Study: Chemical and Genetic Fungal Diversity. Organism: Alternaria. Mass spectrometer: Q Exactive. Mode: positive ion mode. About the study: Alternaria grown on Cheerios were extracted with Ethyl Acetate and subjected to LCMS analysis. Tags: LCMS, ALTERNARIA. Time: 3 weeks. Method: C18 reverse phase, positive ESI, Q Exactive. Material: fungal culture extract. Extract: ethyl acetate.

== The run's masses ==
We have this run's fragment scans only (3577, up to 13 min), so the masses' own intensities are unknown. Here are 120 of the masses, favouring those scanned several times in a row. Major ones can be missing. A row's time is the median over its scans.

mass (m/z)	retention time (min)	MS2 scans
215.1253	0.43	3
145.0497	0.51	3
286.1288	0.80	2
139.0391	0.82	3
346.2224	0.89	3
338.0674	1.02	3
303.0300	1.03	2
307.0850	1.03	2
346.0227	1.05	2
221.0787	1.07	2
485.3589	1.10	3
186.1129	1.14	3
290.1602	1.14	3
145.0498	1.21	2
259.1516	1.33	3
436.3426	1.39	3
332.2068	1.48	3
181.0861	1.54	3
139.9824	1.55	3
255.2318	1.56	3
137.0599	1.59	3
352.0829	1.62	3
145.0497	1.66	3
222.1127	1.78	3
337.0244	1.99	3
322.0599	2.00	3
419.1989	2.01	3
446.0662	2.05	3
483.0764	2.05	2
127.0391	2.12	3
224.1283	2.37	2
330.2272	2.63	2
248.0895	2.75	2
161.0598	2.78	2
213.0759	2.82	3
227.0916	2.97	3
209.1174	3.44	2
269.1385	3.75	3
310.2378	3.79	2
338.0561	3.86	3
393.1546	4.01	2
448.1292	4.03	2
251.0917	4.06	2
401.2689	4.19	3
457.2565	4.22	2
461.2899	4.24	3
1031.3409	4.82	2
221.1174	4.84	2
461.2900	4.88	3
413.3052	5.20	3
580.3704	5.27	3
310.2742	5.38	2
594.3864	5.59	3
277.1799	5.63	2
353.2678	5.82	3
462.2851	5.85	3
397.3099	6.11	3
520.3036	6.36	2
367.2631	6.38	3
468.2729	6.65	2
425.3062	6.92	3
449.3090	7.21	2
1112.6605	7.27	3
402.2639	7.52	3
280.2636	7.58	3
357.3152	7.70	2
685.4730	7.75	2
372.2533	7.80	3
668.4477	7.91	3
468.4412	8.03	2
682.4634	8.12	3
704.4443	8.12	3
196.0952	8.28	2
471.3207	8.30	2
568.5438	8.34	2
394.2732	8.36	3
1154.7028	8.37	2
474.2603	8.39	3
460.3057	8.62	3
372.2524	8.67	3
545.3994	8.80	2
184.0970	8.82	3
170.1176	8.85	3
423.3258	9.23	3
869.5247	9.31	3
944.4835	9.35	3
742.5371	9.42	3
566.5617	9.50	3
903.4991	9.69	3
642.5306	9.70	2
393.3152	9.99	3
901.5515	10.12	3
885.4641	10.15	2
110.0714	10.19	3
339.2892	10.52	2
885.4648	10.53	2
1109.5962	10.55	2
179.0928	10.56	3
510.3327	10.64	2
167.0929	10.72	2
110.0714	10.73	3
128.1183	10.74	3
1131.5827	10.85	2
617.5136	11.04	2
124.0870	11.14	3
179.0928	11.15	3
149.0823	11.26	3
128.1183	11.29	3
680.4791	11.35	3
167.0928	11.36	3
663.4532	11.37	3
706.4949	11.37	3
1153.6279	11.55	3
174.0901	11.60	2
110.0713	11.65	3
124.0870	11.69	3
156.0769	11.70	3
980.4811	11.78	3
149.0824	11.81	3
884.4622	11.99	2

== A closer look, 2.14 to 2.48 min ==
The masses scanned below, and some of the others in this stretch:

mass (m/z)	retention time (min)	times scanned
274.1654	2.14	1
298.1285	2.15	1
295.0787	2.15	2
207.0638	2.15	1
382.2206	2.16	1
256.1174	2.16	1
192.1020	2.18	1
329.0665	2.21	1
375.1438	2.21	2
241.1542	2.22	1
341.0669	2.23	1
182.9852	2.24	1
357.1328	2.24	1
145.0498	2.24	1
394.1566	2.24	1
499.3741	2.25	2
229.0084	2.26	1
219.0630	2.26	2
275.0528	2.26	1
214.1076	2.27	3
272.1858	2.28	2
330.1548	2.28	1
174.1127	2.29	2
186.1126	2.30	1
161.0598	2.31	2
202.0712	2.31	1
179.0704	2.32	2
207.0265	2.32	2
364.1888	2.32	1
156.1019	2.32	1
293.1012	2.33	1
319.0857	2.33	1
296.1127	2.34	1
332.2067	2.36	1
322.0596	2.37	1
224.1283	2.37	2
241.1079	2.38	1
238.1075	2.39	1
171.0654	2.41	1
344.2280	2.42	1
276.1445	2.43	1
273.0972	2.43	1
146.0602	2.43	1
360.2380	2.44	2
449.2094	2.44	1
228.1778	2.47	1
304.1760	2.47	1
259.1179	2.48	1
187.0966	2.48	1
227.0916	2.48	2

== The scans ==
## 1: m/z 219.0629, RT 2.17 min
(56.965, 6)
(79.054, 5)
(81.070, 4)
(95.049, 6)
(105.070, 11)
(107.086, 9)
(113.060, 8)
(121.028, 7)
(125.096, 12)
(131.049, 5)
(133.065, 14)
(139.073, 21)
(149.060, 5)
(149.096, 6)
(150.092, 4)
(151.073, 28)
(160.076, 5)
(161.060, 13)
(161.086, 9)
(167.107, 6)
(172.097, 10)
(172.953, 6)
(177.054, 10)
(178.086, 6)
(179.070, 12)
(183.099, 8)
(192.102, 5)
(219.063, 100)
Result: C10H12NaO4+; most likely C10H12O4 as [M+Na]+. No structure assigned.
Fragment ions:
  219.063 = precursor
  179.070 = C10H11O3+
  177.054 = C10H9O3+
  161.060 = C10H9O2+
  149.060 = C9H9O2+
  133.065 = C9H9O+
  131.049 = C9H7O+
  121.028 = C7H5O2+
  113.060 = C6H9O2+
  107.086 = C8H11+
  105.070 = C8H9+
  95.049 = C6H7O+
  81.070 = C6H9+
  79.054 = C6H7+

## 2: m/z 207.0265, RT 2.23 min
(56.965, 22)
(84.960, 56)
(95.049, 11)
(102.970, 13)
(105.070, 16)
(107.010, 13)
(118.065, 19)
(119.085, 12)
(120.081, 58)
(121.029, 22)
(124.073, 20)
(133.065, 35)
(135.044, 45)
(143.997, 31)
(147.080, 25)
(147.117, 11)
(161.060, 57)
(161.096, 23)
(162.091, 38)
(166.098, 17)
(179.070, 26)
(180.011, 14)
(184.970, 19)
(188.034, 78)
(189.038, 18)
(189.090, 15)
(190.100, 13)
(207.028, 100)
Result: By mass alone: 95.049 C6H7O+. No formula scored well. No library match.

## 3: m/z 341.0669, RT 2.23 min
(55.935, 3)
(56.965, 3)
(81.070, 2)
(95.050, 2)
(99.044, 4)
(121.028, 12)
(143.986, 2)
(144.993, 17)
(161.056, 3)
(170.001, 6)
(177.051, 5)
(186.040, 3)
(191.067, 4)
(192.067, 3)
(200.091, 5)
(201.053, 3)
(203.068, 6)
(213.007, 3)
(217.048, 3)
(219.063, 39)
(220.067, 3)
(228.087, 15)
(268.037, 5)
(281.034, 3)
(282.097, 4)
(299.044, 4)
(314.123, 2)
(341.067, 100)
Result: C13H18NaO7S+; most likely C13H18O7S as [M+Na]+. No structure assigned.
Fragment ions:
  341.067 = precursor
  219.063 = C10H12NaO4+
  217.048 = C10H10NaO4+
  213.007 = C5H9O7S+
  203.068 = C10H12NaO3+
  201.053 = C10H10NaO3+
  144.993 = C3H6NaO3S+
  121.028 = C7H5O2+
  99.044 = C5H7O2+
  95.050 = C6H7O+
  81.070 = C6H9+

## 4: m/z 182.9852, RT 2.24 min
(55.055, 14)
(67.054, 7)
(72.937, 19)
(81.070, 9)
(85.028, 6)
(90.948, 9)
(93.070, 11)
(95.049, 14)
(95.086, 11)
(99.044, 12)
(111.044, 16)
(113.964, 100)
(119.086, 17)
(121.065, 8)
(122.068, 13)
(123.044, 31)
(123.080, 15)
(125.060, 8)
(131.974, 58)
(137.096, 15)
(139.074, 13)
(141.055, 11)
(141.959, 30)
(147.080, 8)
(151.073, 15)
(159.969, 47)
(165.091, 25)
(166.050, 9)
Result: Likely iron adduct ion: FeC5H7N2O2+.

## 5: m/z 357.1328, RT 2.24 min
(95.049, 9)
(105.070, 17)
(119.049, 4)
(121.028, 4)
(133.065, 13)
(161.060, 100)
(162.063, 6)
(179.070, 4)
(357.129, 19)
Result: Ion formula C20H21O6+; adduct and structure open.
Fragment ions:
  179.070 = C10H11O3+
  161.060 = C10H9O2+
  133.065 = C9H9O+
  121.028 = C7H5O2+
  105.070 = C8H9+
  95.049 = C6H7O+

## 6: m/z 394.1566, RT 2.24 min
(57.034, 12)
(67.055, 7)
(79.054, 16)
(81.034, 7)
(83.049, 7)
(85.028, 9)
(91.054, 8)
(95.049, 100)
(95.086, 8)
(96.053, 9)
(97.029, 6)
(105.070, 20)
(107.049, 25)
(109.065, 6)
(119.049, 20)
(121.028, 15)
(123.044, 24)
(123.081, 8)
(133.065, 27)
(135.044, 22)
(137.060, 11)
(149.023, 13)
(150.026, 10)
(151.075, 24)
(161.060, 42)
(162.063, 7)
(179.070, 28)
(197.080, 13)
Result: Ranked ion formulas (unconfirmed): C23H25NO3P+, score 0.65. If right, neutral C23H24NO3P, [M+H]+. Under C23H25NO3P+: assigned ions: 105.070 C8H9+, 95.086 C7H11+, 91.054 C7H7+, 79.054 C6H7+, 67.055 C5H7+. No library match.

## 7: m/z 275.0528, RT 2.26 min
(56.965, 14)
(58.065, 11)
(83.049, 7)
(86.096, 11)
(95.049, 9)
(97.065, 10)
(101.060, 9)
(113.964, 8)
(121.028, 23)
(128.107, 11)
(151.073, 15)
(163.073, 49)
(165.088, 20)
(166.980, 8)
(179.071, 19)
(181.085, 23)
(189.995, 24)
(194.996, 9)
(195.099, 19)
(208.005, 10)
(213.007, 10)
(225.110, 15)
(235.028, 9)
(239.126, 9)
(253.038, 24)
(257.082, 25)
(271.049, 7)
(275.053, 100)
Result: By mass alone: 101.060 C5H9O2+, 97.065 C6H9O+, 95.049 C6H7O+, 83.049 C5H7O+, 58.065 C3H8N+. No formula scored well. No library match.

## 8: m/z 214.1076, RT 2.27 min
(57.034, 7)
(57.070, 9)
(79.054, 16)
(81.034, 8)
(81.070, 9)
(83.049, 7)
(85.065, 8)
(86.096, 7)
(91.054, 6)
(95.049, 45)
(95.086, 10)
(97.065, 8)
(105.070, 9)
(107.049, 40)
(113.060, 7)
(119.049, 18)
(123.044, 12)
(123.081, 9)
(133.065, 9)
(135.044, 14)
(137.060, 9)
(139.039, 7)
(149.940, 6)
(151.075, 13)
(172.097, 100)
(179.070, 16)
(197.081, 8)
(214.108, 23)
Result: Ion formula C10H16NO4+; adduct and structure open.
Fragment ions:
  214.108 = precursor
  197.081 = C10H13O4+
  179.070 = C10H11O3+
  172.097 = C8H14NO3+
  151.075 = C9H11O2+
  139.039 = C7H7O3+
  137.060 = C8H9O2+
  135.044 = C8H7O2+
  133.065 = C9H9O+
  123.081 = C8H11O+
  123.044 = C7H7O2+
  119.049 = C8H7O+
  113.060 = C6H9O2+
  107.049 = C7H7O+
  105.070 = C8H9+
  97.065 = C6H9O+
  95.086 = C7H11+
  95.049 = C6H7O+
  91.054 = C7H7+
  85.065 = C5H9O+
  83.049 = C5H7O+
  81.070 = C6H9+
  81.034 = C5H5O+
  79.054 = C6H7+
  57.070 = C4H9+
  57.034 = C3H5O+

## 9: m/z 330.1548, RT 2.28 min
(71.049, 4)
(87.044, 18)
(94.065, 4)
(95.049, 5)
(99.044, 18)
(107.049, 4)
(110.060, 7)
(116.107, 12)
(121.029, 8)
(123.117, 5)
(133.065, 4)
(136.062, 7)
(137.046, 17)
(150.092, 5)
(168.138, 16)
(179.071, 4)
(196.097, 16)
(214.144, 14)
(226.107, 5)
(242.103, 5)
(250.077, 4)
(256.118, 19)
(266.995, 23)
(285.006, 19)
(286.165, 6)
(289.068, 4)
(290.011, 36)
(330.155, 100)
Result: Ion formula C15H24NO7+; adduct and structure open.
Fragment ions:
  330.155 = precursor
  286.165 = C14H24NO5+
  256.118 = C12H18NO5+
  242.103 = C11H16NO5+
  226.107 = C11H16NO4+
  214.144 = C11H20NO3+
  196.097 = C10H14NO3+
  179.071 = C10H11O3+
  168.138 = C10H18NO+
  150.092 = C9H12NO+
  133.065 = C9H9O+
  123.117 = C9H15+
  121.029 = C7H5O2+
  116.107 = C6H14NO+
  110.060 = C6H8NO+
  107.049 = C7H7O+
  99.044 = C5H7O2+
  95.049 = C6H7O+
  94.065 = C6H8N+
  87.044 = C4H7O2+
  71.049 = C4H7O+

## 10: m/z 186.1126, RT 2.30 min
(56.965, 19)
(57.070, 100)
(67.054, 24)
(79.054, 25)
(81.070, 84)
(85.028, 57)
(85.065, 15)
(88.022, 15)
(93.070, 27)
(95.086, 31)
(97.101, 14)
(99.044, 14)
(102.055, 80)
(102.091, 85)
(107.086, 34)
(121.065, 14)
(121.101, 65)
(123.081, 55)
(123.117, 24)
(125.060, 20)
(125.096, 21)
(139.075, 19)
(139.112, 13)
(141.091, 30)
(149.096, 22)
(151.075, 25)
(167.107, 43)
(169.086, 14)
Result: Tentative composition C9H16NO3+.
Fragment ions:
  169.086 = C9H13O3+
  151.075 = C9H11O2+
  141.091 = C8H13O2+
  139.075 = C8H11O2+
  125.096 = C8H13O+
  125.060 = C7H9O2+
  123.081 = C8H11O+
  121.065 = C8H9O+
  107.086 = C8H11+
  102.091 = C5H12NO+
  102.055 = C4H8NO2+
  99.044 = C5H7O2+
  97.101 = C7H13+
  95.086 = C7H11+
  93.070 = C7H9+
  85.065 = C5H9O+
  85.028 = C4H5O2+
  81.070 = C6H9+
  79.054 = C6H7+
  67.054 = C5H7+
  57.070 = C4H9+

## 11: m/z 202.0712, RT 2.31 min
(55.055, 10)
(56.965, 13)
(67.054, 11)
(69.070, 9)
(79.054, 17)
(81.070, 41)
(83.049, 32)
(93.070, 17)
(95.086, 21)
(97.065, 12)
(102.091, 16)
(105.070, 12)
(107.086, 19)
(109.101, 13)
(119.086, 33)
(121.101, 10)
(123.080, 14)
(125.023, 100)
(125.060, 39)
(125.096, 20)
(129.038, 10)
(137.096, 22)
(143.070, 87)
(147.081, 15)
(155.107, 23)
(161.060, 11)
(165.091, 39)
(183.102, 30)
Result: Tentative composition C8H12NO5+.
Fragment ions:
  143.070 = C7H11O3+
  125.060 = C7H9O2+
  125.023 = C6H5O3+
  97.065 = C6H9O+
  95.086 = C7H11+
  93.070 = C7H9+
  83.049 = C5H7O+
  81.070 = C6H9+
  79.054 = C6H7+
  69.070 = C5H9+
  67.054 = C5H7+
  55.055 = C4H7+

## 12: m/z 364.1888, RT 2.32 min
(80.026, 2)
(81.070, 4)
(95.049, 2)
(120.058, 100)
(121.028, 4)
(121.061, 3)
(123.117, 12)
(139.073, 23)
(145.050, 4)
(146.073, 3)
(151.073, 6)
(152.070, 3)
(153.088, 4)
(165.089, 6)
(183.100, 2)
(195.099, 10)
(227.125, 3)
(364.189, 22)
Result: C17H31ClNO5+; most likely C17H30ClNO5 as [M+H]+. No structure assigned.
Ranked candidates for C17H30ClNO5 [M+H]+:
  CC1(C)CC(OC(=O)CCC(=O)OCCO)CC(C)(C)N1CCCl (in silico) 18%
  other 82%
Fragment ions:
  364.189 = precursor
  123.117 = C9H15+
  121.028 = C7H5O2+
  120.058 = C5H11ClN+
  81.070 = C6H9+

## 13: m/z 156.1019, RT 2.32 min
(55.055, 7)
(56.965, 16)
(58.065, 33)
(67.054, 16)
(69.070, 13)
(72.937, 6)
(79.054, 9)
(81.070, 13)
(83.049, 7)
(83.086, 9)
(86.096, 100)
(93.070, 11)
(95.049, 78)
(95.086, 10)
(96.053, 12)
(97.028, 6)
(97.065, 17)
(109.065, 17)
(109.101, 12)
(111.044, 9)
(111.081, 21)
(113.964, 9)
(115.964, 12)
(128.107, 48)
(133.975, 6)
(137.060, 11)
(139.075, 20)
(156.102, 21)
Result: Ion formula C8H14NO2+; adduct and structure open.
Fragment ions:
  156.102 = precursor
  139.075 = C8H11O2+
  111.081 = C7H11O+
  111.044 = C6H7O2+
  109.065 = C7H9O+
  97.065 = C6H9O+
  97.028 = C5H5O2+
  95.086 = C7H11+
  95.049 = C6H7O+
  93.070 = C7H9+
  83.086 = C6H11+
  83.049 = C5H7O+
  81.070 = C6H9+
  79.054 = C6H7+
  69.070 = C5H9+
  67.054 = C5H7+
  55.055 = C4H7+

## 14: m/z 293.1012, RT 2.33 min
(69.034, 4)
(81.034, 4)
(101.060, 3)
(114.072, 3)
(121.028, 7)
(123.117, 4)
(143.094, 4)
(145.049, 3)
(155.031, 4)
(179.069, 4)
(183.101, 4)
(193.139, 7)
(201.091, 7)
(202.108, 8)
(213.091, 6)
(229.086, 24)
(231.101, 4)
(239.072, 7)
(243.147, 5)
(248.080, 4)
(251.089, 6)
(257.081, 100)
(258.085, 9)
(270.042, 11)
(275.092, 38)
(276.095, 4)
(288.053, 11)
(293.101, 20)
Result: Formula C15H16O6, ion [M+H]+. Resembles Altenuene (COc1cc(O)c2c(c1)C1=CC(O)C(O)CC1(C)OC2=O) but not peak for peak; possibly an isomer.
Fragment ions:
  293.101 = precursor
  275.092 = C15H15O5+
  257.081 = C15H13O4+
  231.101 = C14H15O3+
  229.086 = C14H13O3+
  213.091 = C14H13O2+
  201.091 = C13H13O2+
  69.034 = C4H5O+

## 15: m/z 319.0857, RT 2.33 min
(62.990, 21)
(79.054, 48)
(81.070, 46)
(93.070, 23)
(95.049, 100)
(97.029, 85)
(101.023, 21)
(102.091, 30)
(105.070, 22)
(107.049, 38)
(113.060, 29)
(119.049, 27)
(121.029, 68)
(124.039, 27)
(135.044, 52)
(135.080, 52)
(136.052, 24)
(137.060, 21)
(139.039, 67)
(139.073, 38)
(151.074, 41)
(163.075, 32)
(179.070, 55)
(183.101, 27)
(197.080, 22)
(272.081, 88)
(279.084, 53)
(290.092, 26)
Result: Tentative composition C13H19O7S+.
Fragment ions:
  197.080 = C10H13O4+
  183.101 = C10H15O3+
  179.070 = C10H11O3+
  163.075 = C10H11O2+
  139.039 = C7H7O3+
  137.060 = C8H9O2+
  136.052 = C8H8O2+•
  135.080 = C9H11O+
  135.044 = C8H7O2+
  121.029 = C7H5O2+
  119.049 = C8H7O+
  113.060 = C6H9O2+
  107.049 = C7H7O+
  105.070 = C8H9+
  101.023 = C4H5O3+
  97.029 = C5H5O2+
  95.049 = C6H7O+
  93.070 = C7H9+
  81.070 = C6H9+
  79.054 = C6H7+
  62.990 = CH3OS+

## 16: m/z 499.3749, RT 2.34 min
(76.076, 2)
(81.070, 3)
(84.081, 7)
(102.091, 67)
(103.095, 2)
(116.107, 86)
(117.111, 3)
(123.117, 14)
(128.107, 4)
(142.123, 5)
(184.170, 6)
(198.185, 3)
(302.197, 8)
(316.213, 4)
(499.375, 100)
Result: C27H51N2O6+; most likely C27H50N2O6 as [M+H]+. No structure assigned.
Fragment ions:
  499.375 = precursor
  316.213 = C16H30NO5+
  302.197 = C15H28NO5+
  184.170 = C11H22NO+
  142.123 = C8H16NO+
  128.107 = C7H14NO+
  123.117 = C9H15+
  116.107 = C6H14NO+
  102.091 = C5H12NO+
  84.081 = C5H10N+

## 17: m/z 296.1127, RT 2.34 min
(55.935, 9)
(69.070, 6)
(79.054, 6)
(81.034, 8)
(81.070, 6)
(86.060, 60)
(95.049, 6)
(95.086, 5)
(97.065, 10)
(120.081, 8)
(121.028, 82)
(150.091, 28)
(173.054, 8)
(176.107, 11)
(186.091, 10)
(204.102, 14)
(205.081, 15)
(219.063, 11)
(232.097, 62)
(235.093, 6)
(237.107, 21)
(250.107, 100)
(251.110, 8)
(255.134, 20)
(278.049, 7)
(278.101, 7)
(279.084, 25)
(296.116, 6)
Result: C14H18NO6+; most likely C14H17NO6 as [M+H]+. No structure assigned.
Fragment ions:
  296.116 = precursor
  278.101 = C14H16NO5+
  250.107 = C13H16NO4+
  232.097 = C13H14NO3+
  204.102 = C12H14NO2+
  186.091 = C12H12NO+
  176.107 = C11H14NO+
  150.091 = C9H12NO+
  121.028 = C7H5O2+
  120.081 = C8H10N+
  97.065 = C6H9O+
  95.086 = C7H11+
  95.049 = C6H7O+
  86.060 = C4H8NO+
  81.070 = C6H9+
  81.034 = C5H5O+
  79.054 = C6H7+
  69.070 = C5H9+

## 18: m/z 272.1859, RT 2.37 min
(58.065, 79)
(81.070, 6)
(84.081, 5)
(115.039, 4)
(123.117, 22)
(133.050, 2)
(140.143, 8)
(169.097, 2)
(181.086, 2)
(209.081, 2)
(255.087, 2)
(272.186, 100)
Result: C14H26NO4+; most likely C14H25NO4 as [M+H]+. No structure assigned. Likely class: Fatty Acyls.
Ranked candidates for C14H25NO4 [M+H]+:
  COC(=O)CCC(=O)OC1CC(C)(C)NC(C)(C)C1 25%
  CC1(C)CC(OC(=O)CCCC(=O)O)CC(C)(C)N1 23%
  CC(CC(=O)OC1CC(C)(C)NC(C)(C)C1)C(=O)O 4%
  other 48%
Fragment ions:
  272.186 = precursor
  140.143 = C9H18N+
  123.117 = C9H15+
  115.039 = C5H7O3+
  84.081 = C5H10N+
  81.070 = C6H9+
  58.065 = C3H8N+

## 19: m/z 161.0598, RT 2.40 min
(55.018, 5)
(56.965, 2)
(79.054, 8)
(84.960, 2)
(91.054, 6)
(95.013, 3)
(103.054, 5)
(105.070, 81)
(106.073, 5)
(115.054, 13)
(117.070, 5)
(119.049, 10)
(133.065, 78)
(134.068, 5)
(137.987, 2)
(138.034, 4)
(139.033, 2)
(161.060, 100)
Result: This mass peaks at the same time as that of scan 1, and together they fit one molecule, C10H12O4, as [M+Na]+ there and [M+H-2H2O]+ here. The ion is then C10H9O2+.
Fragment ions:
  161.060 = precursor
  133.065 = C9H9O+
  119.049 = C8H7O+
  117.070 = C9H9+
  115.054 = C9H7+
  105.070 = C8H9+
  103.054 = C8H7+
  91.054 = C7H7+
  79.054 = C6H7+
  55.018 = C3H3O+

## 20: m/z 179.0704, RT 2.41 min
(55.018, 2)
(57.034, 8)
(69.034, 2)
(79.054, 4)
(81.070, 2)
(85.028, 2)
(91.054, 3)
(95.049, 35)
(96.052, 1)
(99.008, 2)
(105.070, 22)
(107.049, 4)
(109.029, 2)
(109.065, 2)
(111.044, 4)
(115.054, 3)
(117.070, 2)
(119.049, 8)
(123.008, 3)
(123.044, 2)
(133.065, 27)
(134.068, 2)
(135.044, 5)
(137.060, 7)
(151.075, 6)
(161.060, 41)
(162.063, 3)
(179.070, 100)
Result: Ion formula C10H11O3+; adduct and structure open.
Fragment ions:
  179.070 = precursor
  161.060 = C10H9O2+
  151.075 = C9H11O2+
  137.060 = C8H9O2+
  135.044 = C8H7O2+
  133.065 = C9H9O+
  123.044 = C7H7O2+
  119.049 = C8H7O+
  117.070 = C9H9+
  115.054 = C9H7+
  111.044 = C6H7O2+
  109.065 = C7H9O+
  109.029 = C6H5O2+
  107.049 = C7H7O+
  105.070 = C8H9+
  99.008 = C4H3O3+
  95.049 = C6H7O+
  91.054 = C7H7+
  85.028 = C4H5O2+
  81.070 = C6H9+
  79.054 = C6H7+
  69.034 = C4H5O+
  57.034 = C3H5O+
  55.018 = C3H3O+

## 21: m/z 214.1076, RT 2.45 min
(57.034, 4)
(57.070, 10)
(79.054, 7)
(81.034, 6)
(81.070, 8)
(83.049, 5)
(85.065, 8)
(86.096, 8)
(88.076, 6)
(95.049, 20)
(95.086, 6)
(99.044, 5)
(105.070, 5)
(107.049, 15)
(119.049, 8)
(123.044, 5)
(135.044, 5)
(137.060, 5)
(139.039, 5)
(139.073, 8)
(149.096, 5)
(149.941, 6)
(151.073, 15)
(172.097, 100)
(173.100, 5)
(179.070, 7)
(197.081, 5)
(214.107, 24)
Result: Ion formula C10H16NO4+; adduct and structure open.
Fragment ions:
  214.107 = precursor
  197.081 = C10H13O4+
  179.070 = C10H11O3+
  172.097 = C8H14NO3+
  139.039 = C7H7O3+
  137.060 = C8H9O2+
  135.044 = C8H7O2+
  123.044 = C7H7O2+
  119.049 = C8H7O+
  107.049 = C7H7O+
  105.070 = C8H9+
  99.044 = C5H7O2+
  95.086 = C7H11+
  95.049 = C6H7O+
  85.065 = C5H9O+
  83.049 = C5H7O+
  81.070 = C6H9+
  81.034 = C5H5O+
  79.054 = C6H7+
  57.070 = C4H9+
  57.034 = C3H5O+

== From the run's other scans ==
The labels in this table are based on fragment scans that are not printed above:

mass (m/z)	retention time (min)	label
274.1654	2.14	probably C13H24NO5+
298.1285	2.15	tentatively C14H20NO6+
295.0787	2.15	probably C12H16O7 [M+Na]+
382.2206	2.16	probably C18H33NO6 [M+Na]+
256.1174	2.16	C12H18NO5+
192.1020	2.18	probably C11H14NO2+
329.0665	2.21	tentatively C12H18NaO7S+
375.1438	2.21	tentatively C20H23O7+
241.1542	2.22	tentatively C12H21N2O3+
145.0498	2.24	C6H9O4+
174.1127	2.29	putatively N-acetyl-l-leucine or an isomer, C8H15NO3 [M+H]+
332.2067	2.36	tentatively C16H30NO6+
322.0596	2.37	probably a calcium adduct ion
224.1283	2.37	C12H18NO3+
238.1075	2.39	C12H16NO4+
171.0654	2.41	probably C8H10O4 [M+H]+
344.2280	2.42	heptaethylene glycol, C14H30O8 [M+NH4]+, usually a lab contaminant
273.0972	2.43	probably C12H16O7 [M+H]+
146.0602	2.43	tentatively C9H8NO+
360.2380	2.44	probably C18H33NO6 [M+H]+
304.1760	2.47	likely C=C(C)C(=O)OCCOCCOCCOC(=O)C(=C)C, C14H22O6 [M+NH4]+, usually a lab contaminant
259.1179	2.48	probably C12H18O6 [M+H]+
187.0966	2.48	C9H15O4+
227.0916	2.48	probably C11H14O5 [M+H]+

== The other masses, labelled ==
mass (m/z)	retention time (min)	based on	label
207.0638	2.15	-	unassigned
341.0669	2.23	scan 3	probably C13H18O7S [M+Na]+
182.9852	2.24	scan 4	probably an iron adduct ion
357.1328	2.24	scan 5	C20H21O6+
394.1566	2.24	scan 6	unassigned
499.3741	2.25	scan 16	probably C27H50N2O6 [M+H]+
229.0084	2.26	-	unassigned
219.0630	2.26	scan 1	probably C10H12O4 [M+Na]+
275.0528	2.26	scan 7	unassigned
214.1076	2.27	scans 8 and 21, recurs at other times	C10H16NO4+ (perhaps background, or a peak's tail)
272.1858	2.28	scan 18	probably C14H25NO4 [M+H]+
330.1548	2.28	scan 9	C15H24NO7+
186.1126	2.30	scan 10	tentatively C9H16NO3+
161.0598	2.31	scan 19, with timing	probably [M+H-2H2O]+ of the molecule that gives 219.0630 (C10H12O4)
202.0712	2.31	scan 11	tentatively C8H12NO5+
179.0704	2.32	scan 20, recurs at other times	C10H11O3+ (perhaps background, or a peak's tail)
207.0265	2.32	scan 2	unassigned
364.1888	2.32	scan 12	probably C17H30ClNO5 [M+H]+
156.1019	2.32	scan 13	C8H14NO2+
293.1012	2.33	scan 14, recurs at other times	tentatively Altenuene or an isomer, C15H16O6 [M+H]+ (perhaps background, or a peak's tail)
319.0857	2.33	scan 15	tentatively C13H19O7S+
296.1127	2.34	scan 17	probably C14H17NO6 [M+H]+
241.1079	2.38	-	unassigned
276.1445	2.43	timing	probably [M+NH4]+ of the molecule that gives 259.1179 (C12H18O6)
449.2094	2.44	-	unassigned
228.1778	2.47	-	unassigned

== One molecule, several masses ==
- At 2.26 min, 2 masses probably come from one molecule, C10H12O4: 219.0630 [M+Na]+ and 161.0598 [M+H-2H2O]+.
- At 2.48 min, 2 masses probably come from one molecule, C12H18O6: 259.1179 [M+H]+ and 276.1445 [M+NH4]+.